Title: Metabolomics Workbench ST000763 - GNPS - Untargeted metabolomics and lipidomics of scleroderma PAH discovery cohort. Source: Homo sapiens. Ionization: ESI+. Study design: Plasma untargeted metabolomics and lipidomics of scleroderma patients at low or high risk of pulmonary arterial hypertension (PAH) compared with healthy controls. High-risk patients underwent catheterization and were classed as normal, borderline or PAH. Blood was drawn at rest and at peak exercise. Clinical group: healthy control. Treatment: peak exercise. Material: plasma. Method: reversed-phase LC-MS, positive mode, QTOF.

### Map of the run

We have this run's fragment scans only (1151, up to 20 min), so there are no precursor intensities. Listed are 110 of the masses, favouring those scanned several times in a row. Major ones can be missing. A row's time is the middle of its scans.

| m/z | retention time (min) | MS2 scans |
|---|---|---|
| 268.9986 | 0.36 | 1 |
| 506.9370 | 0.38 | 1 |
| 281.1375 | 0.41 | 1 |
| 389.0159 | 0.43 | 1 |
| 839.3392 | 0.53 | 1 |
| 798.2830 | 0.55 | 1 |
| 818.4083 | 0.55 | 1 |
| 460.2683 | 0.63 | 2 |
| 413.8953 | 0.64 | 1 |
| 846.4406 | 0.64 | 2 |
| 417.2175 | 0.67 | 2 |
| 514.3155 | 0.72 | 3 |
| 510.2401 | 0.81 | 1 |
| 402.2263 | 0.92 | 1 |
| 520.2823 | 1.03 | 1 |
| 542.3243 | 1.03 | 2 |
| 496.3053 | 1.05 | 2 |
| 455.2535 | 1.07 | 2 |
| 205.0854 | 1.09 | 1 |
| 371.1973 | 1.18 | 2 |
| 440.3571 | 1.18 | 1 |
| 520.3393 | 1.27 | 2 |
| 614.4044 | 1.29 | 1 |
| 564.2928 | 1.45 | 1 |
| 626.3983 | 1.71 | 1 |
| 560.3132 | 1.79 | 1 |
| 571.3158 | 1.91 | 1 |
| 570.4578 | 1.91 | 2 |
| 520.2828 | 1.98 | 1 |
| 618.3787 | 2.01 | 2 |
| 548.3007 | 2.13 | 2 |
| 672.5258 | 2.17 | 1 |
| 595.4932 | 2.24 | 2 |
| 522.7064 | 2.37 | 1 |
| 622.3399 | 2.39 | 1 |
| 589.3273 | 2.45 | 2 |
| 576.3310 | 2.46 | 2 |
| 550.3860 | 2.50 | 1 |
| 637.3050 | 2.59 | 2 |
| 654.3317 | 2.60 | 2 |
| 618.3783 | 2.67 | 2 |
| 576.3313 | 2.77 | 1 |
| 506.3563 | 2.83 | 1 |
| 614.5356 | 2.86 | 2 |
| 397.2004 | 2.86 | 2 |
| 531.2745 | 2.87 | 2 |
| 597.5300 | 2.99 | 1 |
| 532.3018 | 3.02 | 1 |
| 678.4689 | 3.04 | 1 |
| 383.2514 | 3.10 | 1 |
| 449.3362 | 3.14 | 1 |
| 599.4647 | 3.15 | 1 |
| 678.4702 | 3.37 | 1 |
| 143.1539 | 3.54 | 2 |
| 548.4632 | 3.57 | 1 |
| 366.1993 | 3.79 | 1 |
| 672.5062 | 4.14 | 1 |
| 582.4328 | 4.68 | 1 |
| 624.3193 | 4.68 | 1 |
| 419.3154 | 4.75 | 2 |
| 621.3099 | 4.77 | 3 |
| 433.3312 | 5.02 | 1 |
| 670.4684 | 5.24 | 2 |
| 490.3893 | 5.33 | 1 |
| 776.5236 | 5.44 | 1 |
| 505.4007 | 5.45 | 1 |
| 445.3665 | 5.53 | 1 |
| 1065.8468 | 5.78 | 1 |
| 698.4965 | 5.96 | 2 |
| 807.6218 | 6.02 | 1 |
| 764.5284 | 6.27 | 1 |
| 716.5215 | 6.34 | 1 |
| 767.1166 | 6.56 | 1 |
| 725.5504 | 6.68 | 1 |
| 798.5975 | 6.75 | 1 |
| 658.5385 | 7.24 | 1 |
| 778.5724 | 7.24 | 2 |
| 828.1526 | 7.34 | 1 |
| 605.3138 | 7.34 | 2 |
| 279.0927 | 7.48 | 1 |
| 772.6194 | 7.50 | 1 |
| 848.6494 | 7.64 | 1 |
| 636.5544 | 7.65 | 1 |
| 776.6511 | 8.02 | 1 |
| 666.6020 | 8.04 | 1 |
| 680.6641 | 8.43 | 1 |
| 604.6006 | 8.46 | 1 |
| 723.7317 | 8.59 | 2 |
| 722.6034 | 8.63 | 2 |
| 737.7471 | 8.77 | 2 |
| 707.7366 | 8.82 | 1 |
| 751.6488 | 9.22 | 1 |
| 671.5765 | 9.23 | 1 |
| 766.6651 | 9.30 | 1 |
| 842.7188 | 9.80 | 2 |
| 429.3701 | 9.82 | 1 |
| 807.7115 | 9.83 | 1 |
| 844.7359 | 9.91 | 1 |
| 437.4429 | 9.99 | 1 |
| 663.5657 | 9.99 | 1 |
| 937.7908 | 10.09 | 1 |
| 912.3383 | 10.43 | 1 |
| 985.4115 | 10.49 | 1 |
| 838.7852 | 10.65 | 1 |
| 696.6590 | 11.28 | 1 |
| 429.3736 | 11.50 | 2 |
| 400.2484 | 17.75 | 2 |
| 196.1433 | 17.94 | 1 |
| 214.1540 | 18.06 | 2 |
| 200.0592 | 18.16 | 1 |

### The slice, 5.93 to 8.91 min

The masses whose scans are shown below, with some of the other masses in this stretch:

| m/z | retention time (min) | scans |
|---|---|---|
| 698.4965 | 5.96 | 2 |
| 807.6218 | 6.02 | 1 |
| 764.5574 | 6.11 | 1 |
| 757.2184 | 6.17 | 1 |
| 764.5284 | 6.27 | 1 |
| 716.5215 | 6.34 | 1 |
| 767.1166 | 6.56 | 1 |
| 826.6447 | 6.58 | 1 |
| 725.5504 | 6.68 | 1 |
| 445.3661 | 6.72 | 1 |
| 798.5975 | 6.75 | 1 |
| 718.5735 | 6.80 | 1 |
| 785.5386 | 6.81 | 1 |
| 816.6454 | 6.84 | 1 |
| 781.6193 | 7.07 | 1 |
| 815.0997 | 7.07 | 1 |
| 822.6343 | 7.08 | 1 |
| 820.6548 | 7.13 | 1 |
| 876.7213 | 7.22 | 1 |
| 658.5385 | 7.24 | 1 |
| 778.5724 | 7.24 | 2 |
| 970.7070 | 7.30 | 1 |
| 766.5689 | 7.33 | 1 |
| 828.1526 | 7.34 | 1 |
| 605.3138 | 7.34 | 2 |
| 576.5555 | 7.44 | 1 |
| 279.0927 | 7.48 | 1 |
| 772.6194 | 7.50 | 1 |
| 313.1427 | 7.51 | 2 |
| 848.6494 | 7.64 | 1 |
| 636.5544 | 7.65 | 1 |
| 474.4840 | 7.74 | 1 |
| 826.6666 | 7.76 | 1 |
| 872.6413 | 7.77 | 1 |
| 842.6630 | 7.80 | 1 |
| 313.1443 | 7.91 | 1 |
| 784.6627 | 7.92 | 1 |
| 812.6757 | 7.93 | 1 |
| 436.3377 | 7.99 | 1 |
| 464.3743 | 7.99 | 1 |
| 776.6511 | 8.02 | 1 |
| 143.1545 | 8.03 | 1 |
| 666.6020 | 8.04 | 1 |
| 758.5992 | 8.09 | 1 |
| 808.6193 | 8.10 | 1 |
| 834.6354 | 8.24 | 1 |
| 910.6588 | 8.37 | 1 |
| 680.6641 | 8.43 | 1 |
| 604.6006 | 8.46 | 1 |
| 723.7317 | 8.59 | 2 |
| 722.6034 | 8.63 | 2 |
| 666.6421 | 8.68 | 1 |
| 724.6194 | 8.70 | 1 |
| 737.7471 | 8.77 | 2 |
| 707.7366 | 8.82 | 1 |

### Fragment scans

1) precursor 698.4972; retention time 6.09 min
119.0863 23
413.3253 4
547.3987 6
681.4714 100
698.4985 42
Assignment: Best ion formula, uncertain: C42H68NO7+.
Structure candidates for C42H64O7 [M+NH4]+, most likely first:
CCCCCCCCCCCCCCCCCC(=O)OCC(O)C1OC(c2ccc(C)c(C)c2)OC2COC(c3ccc(C)c(C)c3)OC21, p=0.14
none of these, p=0.86
Fragment ions:
119.0863 C9H11+
413.3253 C24H45O5+
547.3987 C33H55O6+ (loss of C9H13NO)
681.4714 C42H65O7+ (loss of NH3)
698.4985 C42H68NO7+ precursor

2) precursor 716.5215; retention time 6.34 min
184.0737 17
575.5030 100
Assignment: Best ion formula, uncertain: C39H75NO8P+. Likely class: Glycerophospholipids.
Fragment ions:
184.0737 C5H15NO4P+
575.5030 C37H67O4+ (loss of C2H8NO4P)

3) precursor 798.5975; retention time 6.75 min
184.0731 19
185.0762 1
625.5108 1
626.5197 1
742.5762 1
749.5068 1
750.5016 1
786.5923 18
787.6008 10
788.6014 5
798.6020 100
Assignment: Precursor ion composition C45H85NO8P+; no structure assigned.
Fragment ions:
184.0731 C5H15NO4P+
742.5762 C42H81NO7P+ (loss of C3H4O)
798.6020 C45H85NO8P+ precursor

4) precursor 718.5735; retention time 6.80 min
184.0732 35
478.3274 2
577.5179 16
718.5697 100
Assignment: ether phosphatidylcholine; PC O-32:1; C40H80NO7P; [M+H]+. Only the total of carbons and double bonds is known.
Fragment ions:
184.0732 C5H15NO4P+
478.3274 C24H49NO6P+
577.5179 C37H69O4+
718.5697 C40H81NO7P+ precursor

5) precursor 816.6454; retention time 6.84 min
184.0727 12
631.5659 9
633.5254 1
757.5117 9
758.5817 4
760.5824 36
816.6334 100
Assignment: C46H91NO8P+; most likely C46H90NO8P as [M+H]+. No structure assigned. Likely class: Glycerophospholipids.
Fragment ions:
184.0727 C5H15NO4P+
631.5659 C41H75O4+
760.5824 C42H83NO8P+ (loss of C4H8)

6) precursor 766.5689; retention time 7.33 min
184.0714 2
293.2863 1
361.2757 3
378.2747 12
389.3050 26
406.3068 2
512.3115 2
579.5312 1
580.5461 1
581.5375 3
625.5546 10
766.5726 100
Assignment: Composition C44H81NO7P+; not identified further. Likely class: Glycerophospholipids.
Fragment ions:
293.2863 C20H37O+
361.2757 C23H37O3+
378.2747 C19H41NO4P+
389.3050 C25H41O3+
406.3068 C21H45NO4P+
512.3115 C27H47NO6P+
625.5546 C42H73O3+ (loss of C2H8NO4P)
766.5726 C44H81NO7P+ precursor

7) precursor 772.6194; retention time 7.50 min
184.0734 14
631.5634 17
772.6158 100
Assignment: C44H87NO7P+; most likely C44H86NO7P as [M+H]+. No structure assigned. Likely class: Glycerophospholipids.
Fragment ions:
184.0734 C5H15NO4P+
772.6158 C44H87NO7P+ precursor

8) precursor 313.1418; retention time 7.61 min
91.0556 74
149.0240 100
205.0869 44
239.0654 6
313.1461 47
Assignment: Likely Benzyl butyl phthalate, CCCCOC(=O)c1ccccc1C(=O)OCc1ccccc1 or a close isomer (C19H20O4, [M+H]+). Likely class: Benzene and substituted derivatives.
Structure candidates for C19H20O4 [M+H]+, most likely first:
Benzyl butyl phthalate, CCCCOC(=O)c1ccccc1C(=O)OCc1ccccc1, p=0.45
none of these, p=0.55
Fragment ions:
91.0556 C7H7+
149.0240 C8H5O3+ (loss of C11H16O)
205.0869 C12H13O3+ (loss of C7H8O)
313.1461 C19H21O4+ precursor

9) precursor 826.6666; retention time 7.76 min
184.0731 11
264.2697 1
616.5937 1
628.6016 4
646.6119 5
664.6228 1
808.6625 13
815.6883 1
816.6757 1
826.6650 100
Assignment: [M+H]+ of PC O-40:3, C48H92NO7P (rule-based lipid annotation).
Fragment ions:
184.0731 C5H15NO4P+
264.2697 C18H34N+
628.6016 C42H78NO2+ (loss of C6H15O5P)
664.6228 C42H82NO4+ (loss of C6H11O3P)
808.6625 C48H91NO6P+ (loss of H2O)
826.6650 C48H93NO7P+ precursor

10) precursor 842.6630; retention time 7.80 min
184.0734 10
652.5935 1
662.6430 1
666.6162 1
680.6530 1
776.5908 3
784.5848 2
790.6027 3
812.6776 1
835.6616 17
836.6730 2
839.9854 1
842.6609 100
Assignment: Lipid: PC 40:2 (C48H92NO8P, [M+H]+). Sum composition; the individual chains are not resolved.
Fragment ions:
184.0734 C5H15NO4P+
776.5908 C46H83NO6P+
784.5848 C44H83NO8P+ (loss of C4H10)
842.6609 C48H93NO8P+ precursor

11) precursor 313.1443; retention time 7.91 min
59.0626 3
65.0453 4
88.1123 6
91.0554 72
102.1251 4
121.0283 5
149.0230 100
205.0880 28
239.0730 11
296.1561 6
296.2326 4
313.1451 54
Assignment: Likely Benzyl butyl phthalate, CCCCOC(=O)c1ccccc1C(=O)OCc1ccccc1 or a close isomer (C19H20O4, [M+H]+). Likely class: Benzene and substituted derivatives.
Structure candidates for C19H20O4 [M+H]+, most likely first:
Benzyl butyl phthalate, CCCCOC(=O)c1ccccc1C(=O)OCc1ccccc1, p=0.44
none of these, p=0.56
Fragment ions:
91.0554 C7H7+
121.0283 C7H5O2+ (loss of C12H16O2)
149.0230 C8H5O3+ (loss of C11H16O)
205.0880 C12H13O3+ (loss of C7H8O)
313.1451 C19H21O4+ precursor

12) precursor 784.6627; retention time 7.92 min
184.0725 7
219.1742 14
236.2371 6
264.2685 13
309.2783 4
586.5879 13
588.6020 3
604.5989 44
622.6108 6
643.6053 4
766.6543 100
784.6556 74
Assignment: Formula only (level 4): C46H89NO8, [M+H]+.
Fragment ions:
219.1742 C15H23O+
236.2371 C16H30N+
264.2685 C18H34N+
586.5879 C40H76NO+ (loss of C6H14O7)
604.5989 C40H78NO2+ (loss of C6H12O6)
622.6108 C40H80NO3+ (loss of C6H10O5)
766.6543 C46H88NO7+ (loss of H2O)

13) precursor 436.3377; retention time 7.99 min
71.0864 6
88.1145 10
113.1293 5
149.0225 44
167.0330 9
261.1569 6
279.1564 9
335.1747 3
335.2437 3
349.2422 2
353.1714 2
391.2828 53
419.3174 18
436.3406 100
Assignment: C26H46NO4+; most likely C26H42O4 as [M+NH4]+. No structure assigned. Likely class: Benzene and substituted derivatives. A better scan would help confirm this.
Fragment ions:
71.0864 C5H11+
149.0225 C8H5O3+
167.0330 C8H7O4+
391.2828 C24H39O4+ (loss of C2H7N)
419.3174 C26H43O4+ (loss of NH3)
436.3406 C26H46NO4+ precursor

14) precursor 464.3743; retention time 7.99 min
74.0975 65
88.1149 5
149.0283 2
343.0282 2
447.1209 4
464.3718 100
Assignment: Best ion formula, uncertain: C28H50NO4+. Likely class: Steroids and steroid derivatives.
Fragment ions:
74.0975 C4H12N+
464.3718 C28H50NO4+ precursor

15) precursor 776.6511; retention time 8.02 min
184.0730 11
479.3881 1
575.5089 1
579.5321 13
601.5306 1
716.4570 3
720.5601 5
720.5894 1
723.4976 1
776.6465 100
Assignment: ether phosphatidylcholine; PC O-36:0; C44H90NO7P; [M+H]+.
Fragment ions:
184.0730 C5H15NO4P+
479.3881 C26H56O5P+
579.5321 C37H71O4+
601.5306 C36H74O4P+ (loss of C8H17NO3)
720.5894 C40H83NO7P+ (loss of C4H8)
776.6465 C44H91NO7P+ precursor

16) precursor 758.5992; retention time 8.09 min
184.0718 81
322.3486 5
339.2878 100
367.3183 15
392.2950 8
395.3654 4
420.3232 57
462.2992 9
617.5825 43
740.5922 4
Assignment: Composition C43H85NO7P+; not identified further. Likely class: Glycerophospholipids.
Fragment ions:
322.3486 C22H44N+
339.2878 C21H39O3+
367.3183 C23H43O3+
395.3654 C29H47+
420.3232 C22H47NO4P+
462.2992 C23H45NO6P+

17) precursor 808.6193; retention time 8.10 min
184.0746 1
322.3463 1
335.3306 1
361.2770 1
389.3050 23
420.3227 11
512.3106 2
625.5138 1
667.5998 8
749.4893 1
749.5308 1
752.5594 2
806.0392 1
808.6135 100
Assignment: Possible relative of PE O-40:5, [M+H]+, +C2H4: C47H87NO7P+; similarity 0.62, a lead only. Mass differences fit C2H8NO4P to 667.5998.

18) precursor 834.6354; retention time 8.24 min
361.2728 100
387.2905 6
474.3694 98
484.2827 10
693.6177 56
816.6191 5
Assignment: C49H89NO7P+; most likely C49H88NO7P as [M+H]+. No structure assigned. Likely class: Glycerophospholipids.
Fragment ions:
361.2728 C23H37O3+
387.2905 C25H39O3+
474.3694 C26H53NO4P+
484.2827 C25H43NO6P+

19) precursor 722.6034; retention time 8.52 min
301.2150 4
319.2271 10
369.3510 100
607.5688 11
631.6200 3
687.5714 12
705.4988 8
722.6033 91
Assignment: Best ion formula, uncertain: C47H80NO4+. A better scan would help confirm this.
Fragment ions:
301.2150 C20H29O2+
319.2271 C20H31O3+
369.3510 C27H45+
607.5688 C39H75O4+ (loss of C8H5N)
687.5714 C47H75O3+ (loss of H2O + NH3)
722.6033 C47H80NO4+ precursor

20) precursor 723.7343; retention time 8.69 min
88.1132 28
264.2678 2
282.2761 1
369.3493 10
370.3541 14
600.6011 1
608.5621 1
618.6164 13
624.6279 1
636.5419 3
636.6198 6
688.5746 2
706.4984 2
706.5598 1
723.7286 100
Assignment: Ranked ion formulas (unconfirmed): C46H95N2O3+ 0.20. Fragments with one fitting formula: 88.1132 C5H14N+.

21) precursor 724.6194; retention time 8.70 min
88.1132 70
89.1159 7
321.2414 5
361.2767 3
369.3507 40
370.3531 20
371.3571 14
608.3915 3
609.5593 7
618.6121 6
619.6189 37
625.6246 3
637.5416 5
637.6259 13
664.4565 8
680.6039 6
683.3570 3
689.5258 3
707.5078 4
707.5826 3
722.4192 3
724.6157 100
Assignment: Ranked ion formulas (unconfirmed): C47H82NO4+ 0.34. Fragments with one fitting formula: 88.1132 C5H14N+.

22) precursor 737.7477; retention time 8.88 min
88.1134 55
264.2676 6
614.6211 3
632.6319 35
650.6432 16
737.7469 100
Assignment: Ranked ion formulas (unconfirmed): C47H97N2O3+ 0.36. Fragments with one fitting formula: 88.1134 C5H14N+.

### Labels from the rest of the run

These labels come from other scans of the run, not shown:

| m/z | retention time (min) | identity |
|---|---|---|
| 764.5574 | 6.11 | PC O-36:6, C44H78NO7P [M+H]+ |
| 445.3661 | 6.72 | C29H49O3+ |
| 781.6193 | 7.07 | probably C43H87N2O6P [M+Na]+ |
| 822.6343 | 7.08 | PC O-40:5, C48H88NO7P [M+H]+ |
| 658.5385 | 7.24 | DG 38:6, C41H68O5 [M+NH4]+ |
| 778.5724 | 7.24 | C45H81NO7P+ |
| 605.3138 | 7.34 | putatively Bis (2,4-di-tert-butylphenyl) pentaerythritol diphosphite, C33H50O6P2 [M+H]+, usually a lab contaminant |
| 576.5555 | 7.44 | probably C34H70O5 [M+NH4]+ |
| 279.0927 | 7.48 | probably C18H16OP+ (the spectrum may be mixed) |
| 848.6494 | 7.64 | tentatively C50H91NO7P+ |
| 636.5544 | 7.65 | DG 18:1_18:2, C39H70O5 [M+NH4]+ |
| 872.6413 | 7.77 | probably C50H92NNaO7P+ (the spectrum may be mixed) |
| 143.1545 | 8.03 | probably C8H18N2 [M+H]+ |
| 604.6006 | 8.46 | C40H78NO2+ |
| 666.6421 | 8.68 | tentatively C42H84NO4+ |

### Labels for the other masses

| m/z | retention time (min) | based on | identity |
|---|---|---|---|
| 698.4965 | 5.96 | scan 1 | tentatively C42H68NO7+ |
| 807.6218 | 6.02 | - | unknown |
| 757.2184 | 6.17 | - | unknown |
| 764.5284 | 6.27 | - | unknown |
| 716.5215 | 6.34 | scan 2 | tentatively C39H75NO8P+ |
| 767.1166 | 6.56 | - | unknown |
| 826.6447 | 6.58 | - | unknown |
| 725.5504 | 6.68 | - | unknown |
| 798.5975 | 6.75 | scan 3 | C45H85NO8P+ |
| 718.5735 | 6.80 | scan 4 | PC O-32:1, C40H80NO7P [M+H]+ |
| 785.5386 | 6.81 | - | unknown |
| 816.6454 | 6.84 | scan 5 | probably C46H90NO8P [M+H]+ |
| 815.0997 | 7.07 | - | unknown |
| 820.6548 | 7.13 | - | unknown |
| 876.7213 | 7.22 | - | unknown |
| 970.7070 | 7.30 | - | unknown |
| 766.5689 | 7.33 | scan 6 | C44H81NO7P+ |
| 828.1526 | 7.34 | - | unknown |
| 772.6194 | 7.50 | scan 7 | probably C44H86NO7P [M+H]+ |
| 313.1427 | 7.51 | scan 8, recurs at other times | likely Benzyl butyl phthalate or an isomer, C19H20O4 [M+H]+, usually a lab contaminant (perhaps background, or a peak's tail) |
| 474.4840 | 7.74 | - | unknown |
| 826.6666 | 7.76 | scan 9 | PC O-40:3, C48H92NO7P [M+H]+ |
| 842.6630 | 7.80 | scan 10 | PC 40:2, C48H92NO8P [M+H]+ |
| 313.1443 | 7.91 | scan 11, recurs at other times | likely Benzyl butyl phthalate or an isomer, C19H20O4 [M+H]+, usually a lab contaminant (perhaps background, or a peak's tail) |
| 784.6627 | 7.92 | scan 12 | probably C46H89NO8 [M+H]+ |
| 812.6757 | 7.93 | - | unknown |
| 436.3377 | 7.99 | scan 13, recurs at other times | probably C26H42O4 [M+NH4]+ (perhaps background, or a peak's tail) |
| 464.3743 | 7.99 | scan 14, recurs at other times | tentatively C28H50NO4+ (perhaps background, or a peak's tail) |
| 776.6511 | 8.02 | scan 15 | PC O-36:0, C44H90NO7P [M+H]+ |
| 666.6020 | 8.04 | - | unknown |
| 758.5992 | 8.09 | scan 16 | C43H85NO7P+ |
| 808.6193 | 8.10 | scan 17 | unknown |
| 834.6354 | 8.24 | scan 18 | probably C49H88NO7P [M+H]+ |
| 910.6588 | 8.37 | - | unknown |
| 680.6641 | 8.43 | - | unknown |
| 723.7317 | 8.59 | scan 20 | unknown |
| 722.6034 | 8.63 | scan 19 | tentatively C47H80NO4+ |
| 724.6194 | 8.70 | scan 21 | unknown |
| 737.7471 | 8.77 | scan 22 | unknown |
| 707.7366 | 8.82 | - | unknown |